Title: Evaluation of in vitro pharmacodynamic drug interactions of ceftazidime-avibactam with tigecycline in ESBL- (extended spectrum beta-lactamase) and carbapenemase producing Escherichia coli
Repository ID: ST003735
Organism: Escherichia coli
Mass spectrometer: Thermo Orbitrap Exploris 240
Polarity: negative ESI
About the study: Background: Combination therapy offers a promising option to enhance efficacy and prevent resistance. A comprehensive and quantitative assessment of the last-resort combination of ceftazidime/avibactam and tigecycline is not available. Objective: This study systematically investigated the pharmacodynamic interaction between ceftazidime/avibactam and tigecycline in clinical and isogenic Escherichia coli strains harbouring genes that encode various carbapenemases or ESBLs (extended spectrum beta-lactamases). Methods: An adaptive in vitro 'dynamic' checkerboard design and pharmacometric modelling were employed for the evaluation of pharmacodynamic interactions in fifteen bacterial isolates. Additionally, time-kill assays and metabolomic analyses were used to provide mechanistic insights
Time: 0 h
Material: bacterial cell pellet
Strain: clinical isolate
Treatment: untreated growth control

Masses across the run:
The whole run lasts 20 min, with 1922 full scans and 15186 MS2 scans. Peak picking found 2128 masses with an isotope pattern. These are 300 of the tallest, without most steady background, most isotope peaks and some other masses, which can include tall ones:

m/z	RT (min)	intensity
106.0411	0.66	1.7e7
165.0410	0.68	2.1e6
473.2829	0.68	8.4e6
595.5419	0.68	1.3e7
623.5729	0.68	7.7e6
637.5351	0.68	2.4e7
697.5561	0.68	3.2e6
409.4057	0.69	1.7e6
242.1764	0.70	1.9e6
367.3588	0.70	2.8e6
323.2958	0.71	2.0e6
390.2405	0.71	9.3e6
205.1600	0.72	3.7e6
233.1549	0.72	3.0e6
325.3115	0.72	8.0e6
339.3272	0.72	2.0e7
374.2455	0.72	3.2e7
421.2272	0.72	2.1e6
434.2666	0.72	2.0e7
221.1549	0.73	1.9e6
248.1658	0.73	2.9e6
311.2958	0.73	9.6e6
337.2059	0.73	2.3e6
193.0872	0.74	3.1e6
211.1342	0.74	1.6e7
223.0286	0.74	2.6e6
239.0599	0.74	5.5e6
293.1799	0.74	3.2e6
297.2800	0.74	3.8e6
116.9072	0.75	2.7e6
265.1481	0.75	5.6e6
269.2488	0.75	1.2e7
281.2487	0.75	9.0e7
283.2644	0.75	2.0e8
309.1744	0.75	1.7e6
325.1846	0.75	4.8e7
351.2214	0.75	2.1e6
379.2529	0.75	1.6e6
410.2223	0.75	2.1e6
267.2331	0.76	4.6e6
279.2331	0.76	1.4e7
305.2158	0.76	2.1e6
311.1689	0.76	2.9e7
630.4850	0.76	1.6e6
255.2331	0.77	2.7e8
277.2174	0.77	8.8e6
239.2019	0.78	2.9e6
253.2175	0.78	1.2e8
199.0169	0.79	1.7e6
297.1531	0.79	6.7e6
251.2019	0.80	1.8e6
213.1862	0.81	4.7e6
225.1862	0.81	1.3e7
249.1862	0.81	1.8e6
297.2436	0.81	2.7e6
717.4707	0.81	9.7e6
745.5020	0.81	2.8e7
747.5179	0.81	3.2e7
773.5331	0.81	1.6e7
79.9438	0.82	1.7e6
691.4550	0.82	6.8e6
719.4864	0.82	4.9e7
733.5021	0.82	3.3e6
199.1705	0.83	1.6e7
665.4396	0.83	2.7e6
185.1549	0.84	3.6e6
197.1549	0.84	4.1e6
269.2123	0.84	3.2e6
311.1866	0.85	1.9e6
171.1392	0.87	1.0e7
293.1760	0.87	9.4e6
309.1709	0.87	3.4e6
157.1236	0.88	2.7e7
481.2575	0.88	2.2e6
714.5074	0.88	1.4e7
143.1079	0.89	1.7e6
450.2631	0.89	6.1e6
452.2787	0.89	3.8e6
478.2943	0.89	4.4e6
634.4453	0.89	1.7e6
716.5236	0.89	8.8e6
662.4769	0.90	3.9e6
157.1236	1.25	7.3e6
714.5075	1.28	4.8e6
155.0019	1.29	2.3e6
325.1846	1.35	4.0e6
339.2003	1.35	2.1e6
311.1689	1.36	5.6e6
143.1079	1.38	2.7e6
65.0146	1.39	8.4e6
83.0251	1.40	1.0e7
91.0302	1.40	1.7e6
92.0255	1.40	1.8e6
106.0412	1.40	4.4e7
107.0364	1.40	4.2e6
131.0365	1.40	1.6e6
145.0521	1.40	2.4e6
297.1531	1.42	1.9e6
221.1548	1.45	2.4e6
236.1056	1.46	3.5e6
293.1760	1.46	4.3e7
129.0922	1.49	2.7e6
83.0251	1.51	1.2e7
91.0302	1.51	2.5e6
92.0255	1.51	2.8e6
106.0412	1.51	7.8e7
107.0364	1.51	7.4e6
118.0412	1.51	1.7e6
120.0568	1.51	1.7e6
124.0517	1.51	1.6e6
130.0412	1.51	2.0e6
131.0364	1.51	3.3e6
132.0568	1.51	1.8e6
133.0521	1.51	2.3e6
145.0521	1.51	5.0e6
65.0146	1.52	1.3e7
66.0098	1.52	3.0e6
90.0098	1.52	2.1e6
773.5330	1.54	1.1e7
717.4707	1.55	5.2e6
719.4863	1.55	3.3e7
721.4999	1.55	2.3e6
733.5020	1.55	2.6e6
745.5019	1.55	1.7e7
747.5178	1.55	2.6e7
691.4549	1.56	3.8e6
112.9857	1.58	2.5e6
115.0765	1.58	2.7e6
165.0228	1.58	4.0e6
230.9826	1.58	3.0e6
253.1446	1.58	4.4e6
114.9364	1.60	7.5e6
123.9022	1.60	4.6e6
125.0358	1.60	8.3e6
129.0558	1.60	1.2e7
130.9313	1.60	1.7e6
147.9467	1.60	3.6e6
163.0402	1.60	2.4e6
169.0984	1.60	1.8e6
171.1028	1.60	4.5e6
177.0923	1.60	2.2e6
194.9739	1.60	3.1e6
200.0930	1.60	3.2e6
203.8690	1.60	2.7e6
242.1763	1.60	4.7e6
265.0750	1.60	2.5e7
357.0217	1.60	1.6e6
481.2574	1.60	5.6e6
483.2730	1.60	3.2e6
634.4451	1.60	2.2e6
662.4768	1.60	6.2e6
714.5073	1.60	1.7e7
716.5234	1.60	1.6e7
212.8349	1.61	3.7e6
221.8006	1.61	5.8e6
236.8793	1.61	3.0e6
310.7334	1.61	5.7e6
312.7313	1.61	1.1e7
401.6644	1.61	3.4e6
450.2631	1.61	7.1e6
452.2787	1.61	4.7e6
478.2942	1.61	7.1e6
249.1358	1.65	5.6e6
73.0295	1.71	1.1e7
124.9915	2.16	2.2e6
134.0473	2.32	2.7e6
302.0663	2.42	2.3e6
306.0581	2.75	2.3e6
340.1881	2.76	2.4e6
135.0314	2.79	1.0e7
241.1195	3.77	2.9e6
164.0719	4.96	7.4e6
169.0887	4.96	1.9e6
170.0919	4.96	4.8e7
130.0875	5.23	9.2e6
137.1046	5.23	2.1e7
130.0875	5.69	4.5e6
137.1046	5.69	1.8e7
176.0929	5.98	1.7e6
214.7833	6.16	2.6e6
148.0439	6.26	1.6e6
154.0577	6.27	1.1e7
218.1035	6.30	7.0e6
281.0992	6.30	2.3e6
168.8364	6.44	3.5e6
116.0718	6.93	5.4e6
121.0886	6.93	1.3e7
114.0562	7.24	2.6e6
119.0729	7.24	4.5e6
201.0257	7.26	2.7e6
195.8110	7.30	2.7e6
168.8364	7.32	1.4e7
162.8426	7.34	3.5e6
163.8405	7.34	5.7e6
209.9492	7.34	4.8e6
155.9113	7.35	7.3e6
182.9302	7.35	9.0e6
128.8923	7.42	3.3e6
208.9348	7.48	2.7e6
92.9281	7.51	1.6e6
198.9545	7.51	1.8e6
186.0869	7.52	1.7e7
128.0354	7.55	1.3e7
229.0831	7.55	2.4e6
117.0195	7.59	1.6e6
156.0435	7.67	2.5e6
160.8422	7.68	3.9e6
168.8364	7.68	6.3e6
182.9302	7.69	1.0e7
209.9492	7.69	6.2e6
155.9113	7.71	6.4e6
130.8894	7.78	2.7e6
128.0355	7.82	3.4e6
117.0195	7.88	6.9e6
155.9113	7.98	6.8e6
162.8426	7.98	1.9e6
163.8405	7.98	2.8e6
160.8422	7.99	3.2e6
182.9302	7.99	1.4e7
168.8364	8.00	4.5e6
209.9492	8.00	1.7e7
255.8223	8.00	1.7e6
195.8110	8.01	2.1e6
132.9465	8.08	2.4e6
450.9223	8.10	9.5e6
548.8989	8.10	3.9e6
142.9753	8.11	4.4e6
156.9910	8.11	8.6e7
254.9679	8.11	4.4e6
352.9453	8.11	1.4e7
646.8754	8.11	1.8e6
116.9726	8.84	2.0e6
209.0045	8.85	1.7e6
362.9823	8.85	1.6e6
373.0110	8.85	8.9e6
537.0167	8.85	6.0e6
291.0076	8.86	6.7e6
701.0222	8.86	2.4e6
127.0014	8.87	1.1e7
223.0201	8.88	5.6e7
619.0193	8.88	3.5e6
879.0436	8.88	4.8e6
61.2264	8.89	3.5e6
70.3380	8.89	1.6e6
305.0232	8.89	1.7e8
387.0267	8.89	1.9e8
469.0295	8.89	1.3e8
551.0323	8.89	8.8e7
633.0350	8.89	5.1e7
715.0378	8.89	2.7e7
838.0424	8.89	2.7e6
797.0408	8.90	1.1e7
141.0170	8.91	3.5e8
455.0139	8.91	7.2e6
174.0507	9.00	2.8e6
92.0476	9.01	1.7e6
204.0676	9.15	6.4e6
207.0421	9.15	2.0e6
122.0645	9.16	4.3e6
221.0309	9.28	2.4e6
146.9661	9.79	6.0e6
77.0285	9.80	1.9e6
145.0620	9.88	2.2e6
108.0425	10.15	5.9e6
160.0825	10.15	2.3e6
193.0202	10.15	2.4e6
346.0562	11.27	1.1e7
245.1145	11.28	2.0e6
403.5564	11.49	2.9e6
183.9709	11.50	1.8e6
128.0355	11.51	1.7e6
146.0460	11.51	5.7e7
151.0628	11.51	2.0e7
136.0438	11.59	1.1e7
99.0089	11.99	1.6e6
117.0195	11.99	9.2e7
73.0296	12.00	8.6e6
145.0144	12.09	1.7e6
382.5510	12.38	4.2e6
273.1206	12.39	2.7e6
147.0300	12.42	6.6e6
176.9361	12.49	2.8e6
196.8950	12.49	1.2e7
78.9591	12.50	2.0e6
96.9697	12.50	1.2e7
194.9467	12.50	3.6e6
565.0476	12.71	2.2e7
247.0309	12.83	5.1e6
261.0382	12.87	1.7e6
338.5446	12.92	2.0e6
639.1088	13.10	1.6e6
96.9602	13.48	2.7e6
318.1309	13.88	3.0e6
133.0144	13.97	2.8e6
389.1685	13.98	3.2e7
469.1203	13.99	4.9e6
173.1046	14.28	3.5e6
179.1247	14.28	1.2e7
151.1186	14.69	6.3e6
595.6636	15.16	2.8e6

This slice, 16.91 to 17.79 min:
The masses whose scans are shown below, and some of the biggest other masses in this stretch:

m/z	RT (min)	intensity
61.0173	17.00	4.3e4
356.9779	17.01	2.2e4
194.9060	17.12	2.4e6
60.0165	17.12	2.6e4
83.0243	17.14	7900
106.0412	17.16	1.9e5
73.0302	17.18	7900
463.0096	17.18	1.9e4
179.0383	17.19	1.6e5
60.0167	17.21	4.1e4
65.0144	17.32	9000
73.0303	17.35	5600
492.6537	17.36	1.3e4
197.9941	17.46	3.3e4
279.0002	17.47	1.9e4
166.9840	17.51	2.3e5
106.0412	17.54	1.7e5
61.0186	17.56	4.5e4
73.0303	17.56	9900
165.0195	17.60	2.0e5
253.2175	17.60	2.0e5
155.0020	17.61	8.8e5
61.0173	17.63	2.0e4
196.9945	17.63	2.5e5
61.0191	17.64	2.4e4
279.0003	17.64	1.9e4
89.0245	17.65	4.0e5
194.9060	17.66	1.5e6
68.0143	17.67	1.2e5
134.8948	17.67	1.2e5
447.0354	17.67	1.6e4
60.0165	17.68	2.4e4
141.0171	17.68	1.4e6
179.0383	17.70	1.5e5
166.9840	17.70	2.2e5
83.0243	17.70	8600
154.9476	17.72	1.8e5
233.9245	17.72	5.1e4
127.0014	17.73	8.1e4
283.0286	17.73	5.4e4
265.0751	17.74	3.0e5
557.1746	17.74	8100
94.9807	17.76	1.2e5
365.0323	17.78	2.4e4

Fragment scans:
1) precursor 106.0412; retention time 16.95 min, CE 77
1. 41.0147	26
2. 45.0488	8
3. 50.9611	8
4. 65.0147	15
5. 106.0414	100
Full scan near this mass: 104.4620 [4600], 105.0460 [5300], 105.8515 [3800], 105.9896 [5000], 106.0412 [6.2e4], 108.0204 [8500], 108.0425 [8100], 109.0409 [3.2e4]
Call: C5H4N3-; most likely C5H5N3 as [M-H]-. No structure assigned.
Peak assignments: 106.0414 C5H4N3- precursor; 65.0147 C3HN2- loss of C2H3N

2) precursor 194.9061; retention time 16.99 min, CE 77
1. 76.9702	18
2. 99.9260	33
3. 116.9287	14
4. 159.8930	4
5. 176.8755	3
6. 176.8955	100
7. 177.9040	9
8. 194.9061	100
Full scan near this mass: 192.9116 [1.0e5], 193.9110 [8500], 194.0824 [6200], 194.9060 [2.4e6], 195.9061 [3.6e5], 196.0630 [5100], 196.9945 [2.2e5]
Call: Reads as inorganic or metal-containing ion.

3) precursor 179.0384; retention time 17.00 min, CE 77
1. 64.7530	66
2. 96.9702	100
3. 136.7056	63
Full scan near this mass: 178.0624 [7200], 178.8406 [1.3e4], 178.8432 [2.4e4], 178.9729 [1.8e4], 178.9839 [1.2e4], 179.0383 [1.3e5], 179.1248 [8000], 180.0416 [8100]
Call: Best ion formula, uncertain: C6H11O4S-. A better scan would help confirm this. Some main peaks are unassigned, so the spectrum may be mixed.

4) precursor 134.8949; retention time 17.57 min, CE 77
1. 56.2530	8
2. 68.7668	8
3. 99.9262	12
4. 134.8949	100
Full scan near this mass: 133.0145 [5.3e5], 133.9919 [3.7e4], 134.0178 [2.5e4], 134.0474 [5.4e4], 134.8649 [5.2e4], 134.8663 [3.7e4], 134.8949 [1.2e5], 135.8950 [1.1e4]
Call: Reads as inorganic or metal-containing ion. A better scan would help confirm this.

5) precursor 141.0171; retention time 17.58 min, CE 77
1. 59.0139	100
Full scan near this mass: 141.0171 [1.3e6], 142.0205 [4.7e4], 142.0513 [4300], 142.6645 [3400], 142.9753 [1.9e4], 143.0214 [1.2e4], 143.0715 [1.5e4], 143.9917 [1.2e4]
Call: Best ion formula, uncertain: C4H6NaO4-. Another ion of the same compound would help confirm this.
Peak assignments: 59.0139 C2H3O2- loss of C2H3NaO2

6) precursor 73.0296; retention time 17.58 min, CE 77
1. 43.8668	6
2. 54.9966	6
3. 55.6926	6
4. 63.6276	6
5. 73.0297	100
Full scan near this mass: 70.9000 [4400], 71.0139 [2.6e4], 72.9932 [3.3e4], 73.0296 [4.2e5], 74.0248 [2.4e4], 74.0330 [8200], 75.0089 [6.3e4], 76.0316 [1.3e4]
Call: Ion formula C3H5O2-; adduct and structure open. A better scan would help confirm this.

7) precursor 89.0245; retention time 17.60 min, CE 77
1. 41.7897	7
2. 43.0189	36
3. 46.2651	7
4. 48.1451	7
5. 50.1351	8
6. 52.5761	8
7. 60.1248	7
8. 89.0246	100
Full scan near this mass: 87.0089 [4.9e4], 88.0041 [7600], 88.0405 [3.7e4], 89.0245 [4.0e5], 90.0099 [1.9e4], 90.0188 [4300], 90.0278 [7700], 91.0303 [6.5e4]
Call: Ion formula C3H5O3-; adduct and structure open. A better scan would help confirm this.

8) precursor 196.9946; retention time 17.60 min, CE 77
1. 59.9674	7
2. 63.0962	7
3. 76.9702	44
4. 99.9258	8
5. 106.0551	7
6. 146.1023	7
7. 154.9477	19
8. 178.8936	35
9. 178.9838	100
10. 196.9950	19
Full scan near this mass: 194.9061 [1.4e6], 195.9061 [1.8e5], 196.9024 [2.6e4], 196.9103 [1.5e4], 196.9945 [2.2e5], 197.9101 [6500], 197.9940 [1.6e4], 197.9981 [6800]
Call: Reads as inorganic or metal-containing ion.

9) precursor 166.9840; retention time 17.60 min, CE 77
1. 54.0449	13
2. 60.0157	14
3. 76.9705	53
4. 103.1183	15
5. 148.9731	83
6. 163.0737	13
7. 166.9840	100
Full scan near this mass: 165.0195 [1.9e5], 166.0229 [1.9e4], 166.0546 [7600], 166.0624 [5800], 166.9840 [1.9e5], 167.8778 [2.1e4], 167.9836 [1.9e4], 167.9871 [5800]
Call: Reads as inorganic or metal-containing ion.

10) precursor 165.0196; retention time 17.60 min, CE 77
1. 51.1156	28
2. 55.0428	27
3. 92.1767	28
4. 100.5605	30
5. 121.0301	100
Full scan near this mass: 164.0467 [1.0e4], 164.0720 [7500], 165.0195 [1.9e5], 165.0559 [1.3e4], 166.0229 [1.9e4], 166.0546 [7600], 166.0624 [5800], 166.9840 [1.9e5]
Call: Ion formula C8H5O4-; adduct and structure open. A better scan would help confirm this. Some main peaks are unassigned, so the spectrum may be mixed.

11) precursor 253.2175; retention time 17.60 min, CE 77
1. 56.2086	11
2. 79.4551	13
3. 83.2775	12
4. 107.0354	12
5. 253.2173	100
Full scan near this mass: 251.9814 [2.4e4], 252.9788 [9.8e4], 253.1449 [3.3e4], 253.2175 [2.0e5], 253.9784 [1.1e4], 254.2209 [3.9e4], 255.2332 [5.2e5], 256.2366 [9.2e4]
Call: Best ion formula, uncertain: C16H29O2-. A better scan would help confirm this.

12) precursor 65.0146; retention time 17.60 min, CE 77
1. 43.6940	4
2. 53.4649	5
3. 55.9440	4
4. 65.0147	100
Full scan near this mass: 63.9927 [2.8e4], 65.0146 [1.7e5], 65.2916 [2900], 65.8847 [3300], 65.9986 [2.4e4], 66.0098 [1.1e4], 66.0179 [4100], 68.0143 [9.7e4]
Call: Best ion formula, uncertain: C3HN2-. A better scan would help confirm this.

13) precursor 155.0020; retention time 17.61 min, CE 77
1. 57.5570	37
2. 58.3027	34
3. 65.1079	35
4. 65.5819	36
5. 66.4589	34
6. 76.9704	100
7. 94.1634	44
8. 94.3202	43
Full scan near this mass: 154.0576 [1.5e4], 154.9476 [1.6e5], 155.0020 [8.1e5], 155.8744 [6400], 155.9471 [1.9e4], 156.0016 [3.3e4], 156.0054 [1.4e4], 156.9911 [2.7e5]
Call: Ion formula C3H7O5S-; adduct and structure open. A better scan would help confirm this.

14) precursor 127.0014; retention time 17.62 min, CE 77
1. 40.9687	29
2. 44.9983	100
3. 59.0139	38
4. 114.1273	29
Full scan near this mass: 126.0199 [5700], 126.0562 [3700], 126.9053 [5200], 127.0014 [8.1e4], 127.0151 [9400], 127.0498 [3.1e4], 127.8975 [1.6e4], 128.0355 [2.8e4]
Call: Reads as salt cluster ion (C3H4O4Na-). A better scan would help confirm this.

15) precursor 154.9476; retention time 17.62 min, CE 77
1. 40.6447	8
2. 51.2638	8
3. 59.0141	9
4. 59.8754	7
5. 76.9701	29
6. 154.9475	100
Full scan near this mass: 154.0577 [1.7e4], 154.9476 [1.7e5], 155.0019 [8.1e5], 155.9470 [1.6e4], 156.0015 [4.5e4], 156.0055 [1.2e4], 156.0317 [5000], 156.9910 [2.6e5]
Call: Ion formula C2H3O4S2-; adduct and structure open. A better scan would help confirm this. The spectrum may be mixed.
Peak assignments: 154.9475 C2H3O4S2- precursor; 76.9701 CHO2S- loss of CH2O2S; 59.0141 C2H3O2- loss of O2S2

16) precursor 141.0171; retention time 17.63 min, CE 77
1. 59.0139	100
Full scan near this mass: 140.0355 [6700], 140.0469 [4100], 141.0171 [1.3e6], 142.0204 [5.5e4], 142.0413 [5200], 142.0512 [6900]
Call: Best ion formula, uncertain: C4H6NaO4-. Another ion of the same compound would help confirm this.
Peak assignments: 59.0139 C2H3O2- loss of C2H3NaO2

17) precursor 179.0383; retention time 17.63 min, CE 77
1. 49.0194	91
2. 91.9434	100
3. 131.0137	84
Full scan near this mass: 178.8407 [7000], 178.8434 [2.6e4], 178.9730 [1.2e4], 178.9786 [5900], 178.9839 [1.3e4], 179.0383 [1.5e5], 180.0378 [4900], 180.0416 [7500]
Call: Best ion formula, uncertain: C6H11O4S-. A better scan would help confirm this. Some main peaks are unassigned, so the spectrum may be mixed.

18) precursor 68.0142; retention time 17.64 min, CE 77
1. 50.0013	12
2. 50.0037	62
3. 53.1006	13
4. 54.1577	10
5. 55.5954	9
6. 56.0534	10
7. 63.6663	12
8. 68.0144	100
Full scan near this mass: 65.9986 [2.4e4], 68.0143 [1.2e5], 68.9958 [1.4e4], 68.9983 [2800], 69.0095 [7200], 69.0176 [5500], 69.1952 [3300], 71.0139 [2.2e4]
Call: C3H2NO-; most likely C3H3NO as [M-H]-. No structure assigned.

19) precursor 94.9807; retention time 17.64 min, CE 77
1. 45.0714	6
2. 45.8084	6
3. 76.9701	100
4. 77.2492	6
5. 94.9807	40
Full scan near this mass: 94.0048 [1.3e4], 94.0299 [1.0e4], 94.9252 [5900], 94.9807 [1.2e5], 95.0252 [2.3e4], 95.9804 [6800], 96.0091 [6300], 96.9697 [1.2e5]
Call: Ion formula CH3O3S-; adduct and structure open. A better scan would help confirm this.
Chance of each structure for CH4O3S [M-H]-: Methanesulfonic acid, CS(=O)(=O)O (0.23); C=S(=O)(O)O (0.03); other (0.74)
Peak assignments: 94.9807 CH3O3S- precursor; 76.9701 CHO2S- loss of H2O

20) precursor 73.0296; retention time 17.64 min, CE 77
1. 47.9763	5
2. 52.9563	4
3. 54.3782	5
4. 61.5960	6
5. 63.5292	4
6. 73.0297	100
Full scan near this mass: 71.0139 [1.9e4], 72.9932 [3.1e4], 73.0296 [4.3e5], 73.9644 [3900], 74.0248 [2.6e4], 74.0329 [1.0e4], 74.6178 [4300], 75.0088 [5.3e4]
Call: Ion formula C3H5O2-; adduct and structure open. A better scan would help confirm this.

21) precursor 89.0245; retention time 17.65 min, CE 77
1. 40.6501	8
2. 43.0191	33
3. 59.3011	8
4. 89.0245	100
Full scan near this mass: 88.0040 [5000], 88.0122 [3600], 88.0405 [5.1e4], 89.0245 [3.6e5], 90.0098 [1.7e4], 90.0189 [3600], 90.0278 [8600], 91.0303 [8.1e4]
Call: Ion formula C3H5O3-; adduct and structure open. A better scan would help confirm this.
Peak assignments: 89.0245 C3H5O3- precursor; 43.0191 C2H3O- loss of CH2O2

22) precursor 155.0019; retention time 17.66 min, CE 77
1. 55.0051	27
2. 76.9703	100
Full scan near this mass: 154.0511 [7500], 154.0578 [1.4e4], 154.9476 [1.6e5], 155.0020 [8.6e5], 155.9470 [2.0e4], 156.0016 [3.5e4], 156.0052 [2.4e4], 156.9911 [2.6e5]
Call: Ion formula C3H7O5S-; adduct and structure open. A better scan would help confirm this.
Chance of each structure for C3H8O5S [M-H]-: methyl 2,2-dihydroxyethanesulfonate, COS(=O)(=O)CC(O)O (0.06); 2-hydroxypropan-2-yl hydrogen sulfate, CC(C)(O)OS(=O)(=O)O (0.04); other (0.90)
Peak assignments: 76.9703 CHO2S- loss of C2H6O3

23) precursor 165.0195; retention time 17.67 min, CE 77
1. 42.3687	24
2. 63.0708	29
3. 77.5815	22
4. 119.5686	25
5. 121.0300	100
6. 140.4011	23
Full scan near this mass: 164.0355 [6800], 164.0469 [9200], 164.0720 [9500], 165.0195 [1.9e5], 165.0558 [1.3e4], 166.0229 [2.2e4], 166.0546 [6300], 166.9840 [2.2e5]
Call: C8H5O4-; most likely C8H6O4 as [M-H]-. No structure assigned. Some main peaks are unassigned, so the spectrum may be mixed.

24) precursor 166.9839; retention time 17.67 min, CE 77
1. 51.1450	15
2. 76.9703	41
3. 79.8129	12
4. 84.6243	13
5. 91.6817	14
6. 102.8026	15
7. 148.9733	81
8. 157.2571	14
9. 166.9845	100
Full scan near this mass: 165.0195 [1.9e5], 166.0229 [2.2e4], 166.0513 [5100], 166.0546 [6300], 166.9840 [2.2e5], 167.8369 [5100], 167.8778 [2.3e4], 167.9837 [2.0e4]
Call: Reads as inorganic or metal-containing ion.

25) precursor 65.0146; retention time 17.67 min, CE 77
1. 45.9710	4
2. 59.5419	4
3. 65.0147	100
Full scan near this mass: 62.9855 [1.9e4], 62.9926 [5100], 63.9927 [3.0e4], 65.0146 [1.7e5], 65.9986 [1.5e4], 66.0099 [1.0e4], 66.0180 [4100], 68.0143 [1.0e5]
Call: Best ion formula, uncertain: C3HN2-. A better scan would help confirm this.

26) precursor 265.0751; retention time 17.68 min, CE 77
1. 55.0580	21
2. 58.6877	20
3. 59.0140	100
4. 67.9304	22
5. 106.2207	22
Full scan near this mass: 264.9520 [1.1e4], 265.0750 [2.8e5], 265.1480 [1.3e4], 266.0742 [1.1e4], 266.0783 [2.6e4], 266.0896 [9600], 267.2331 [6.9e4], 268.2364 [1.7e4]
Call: C10H17O6S-; most likely C10H18O6S as [M-H]-. No structure assigned. A better scan would help confirm this.
Peak assignments: 59.0140 C2H3O2-

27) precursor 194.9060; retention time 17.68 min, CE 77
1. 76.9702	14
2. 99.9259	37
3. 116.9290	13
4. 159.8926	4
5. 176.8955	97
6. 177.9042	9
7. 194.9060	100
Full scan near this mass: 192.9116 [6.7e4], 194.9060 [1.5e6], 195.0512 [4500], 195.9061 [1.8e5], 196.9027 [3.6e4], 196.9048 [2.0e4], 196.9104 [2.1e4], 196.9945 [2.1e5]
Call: Reads as inorganic or metal-containing ion.

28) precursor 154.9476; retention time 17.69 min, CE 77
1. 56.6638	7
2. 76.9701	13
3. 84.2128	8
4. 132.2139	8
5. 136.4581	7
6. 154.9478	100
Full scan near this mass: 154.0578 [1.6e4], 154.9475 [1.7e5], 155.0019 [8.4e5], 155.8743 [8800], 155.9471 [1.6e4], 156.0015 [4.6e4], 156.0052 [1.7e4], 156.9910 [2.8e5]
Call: Best ion formula, uncertain: C2H3O4S2-. A better scan would help confirm this. The spectrum may be mixed.

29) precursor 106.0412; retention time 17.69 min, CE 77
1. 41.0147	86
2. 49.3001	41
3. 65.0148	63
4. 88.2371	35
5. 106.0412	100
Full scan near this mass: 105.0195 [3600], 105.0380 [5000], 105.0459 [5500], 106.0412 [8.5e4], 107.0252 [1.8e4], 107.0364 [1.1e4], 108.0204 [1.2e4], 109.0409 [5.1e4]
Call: C5H4N3-; most likely C5H5N3 as [M-H]-. No structure assigned.
Chance of each structure for C5H5N3 [M-H]-: 5-ethynyl-1H-imidazol-2-amine, C#Cc1cnc(N)[nH]1 (0.10); CC(CC#N)=NC#N (in silico) (0.04); other (0.86)
Peak assignments: 106.0412 C5H4N3- precursor; 65.0148 C3HN2- loss of C2H3N

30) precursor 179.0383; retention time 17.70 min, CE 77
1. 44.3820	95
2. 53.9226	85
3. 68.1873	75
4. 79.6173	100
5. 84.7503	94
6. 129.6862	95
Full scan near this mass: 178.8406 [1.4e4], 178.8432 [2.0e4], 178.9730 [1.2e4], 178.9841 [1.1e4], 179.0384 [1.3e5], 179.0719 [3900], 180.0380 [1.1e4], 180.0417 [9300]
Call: Best ion formula, uncertain: C6H11O4S-. A better scan would help confirm this. Some main peaks are unassigned, so the spectrum may be mixed.

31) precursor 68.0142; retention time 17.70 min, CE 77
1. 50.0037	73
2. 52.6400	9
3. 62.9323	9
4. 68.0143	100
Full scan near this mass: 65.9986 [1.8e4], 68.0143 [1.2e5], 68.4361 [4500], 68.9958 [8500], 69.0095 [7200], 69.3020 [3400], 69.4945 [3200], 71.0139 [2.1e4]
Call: C3H2NO-; most likely C3H3NO as [M-H]-. No structure assigned. A better scan would help confirm this.
Peak assignments: 68.0143 C3H2NO- precursor; 50.0037 C3N- loss of H2O

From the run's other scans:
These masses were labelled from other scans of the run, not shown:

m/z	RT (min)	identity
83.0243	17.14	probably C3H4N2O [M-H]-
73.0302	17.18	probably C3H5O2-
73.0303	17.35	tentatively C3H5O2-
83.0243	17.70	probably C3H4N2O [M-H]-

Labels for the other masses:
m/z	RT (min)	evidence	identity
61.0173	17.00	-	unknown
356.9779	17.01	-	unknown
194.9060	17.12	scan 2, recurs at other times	probably an inorganic or metal-containing ion (perhaps background, or a peak's tail)
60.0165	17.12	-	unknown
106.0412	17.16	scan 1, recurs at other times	probably C5H5N3 [M-H]- (perhaps background, or a peak's tail)
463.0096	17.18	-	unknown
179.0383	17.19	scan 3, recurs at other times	tentatively C6H11O4S- (the spectrum may be mixed) (perhaps background, or a peak's tail)
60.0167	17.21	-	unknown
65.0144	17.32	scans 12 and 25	tentatively C3HN2-
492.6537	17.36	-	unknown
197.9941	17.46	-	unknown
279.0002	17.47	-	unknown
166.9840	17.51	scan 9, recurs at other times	probably an inorganic or metal-containing ion (perhaps background, or a peak's tail)
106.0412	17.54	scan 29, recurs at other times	probably C5H5N3 [M-H]- (perhaps background, or a peak's tail)
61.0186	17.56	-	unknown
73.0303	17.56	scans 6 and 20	probably C3H5O2-
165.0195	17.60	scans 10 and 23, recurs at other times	probably C8H6O4 [M-H]- (the spectrum may be mixed) (perhaps background, or a peak's tail)
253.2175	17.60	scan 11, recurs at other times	tentatively C16H29O2- (perhaps background, or a peak's tail)
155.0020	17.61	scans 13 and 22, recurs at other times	probably C3H7O5S- (perhaps background, or a peak's tail)
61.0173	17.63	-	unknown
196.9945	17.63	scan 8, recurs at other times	probably an inorganic or metal-containing ion (perhaps background, or a peak's tail)
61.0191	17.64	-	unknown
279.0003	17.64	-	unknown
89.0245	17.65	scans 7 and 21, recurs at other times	probably C3H5O3- (perhaps background, or a peak's tail)
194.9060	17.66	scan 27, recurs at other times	probably an inorganic or metal-containing ion (perhaps background, or a peak's tail)
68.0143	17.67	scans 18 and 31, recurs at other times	probably C3H3NO [M-H]- (perhaps background, or a peak's tail)
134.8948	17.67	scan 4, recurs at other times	probably an inorganic or metal-containing ion (perhaps background, or a peak's tail)
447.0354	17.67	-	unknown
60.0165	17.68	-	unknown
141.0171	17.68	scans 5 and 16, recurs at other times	tentatively C4H6NaO4- (perhaps background, or a peak's tail)
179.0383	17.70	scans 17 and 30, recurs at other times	tentatively C6H11O4S- (the spectrum may be mixed) (perhaps background, or a peak's tail)
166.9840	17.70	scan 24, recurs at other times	probably an inorganic or metal-containing ion (perhaps background, or a peak's tail)
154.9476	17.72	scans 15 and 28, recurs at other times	probably C2H3O4S2- (the spectrum may be mixed) (perhaps background, or a peak's tail)
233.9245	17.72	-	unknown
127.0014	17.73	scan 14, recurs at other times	probably a salt cluster ion (perhaps background, or a peak's tail)
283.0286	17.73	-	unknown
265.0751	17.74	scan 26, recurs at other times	probably C10H18O6S [M-H]- (perhaps background, or a peak's tail)
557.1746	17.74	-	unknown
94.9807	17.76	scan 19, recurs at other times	probably CH3O3S- (perhaps background, or a peak's tail)
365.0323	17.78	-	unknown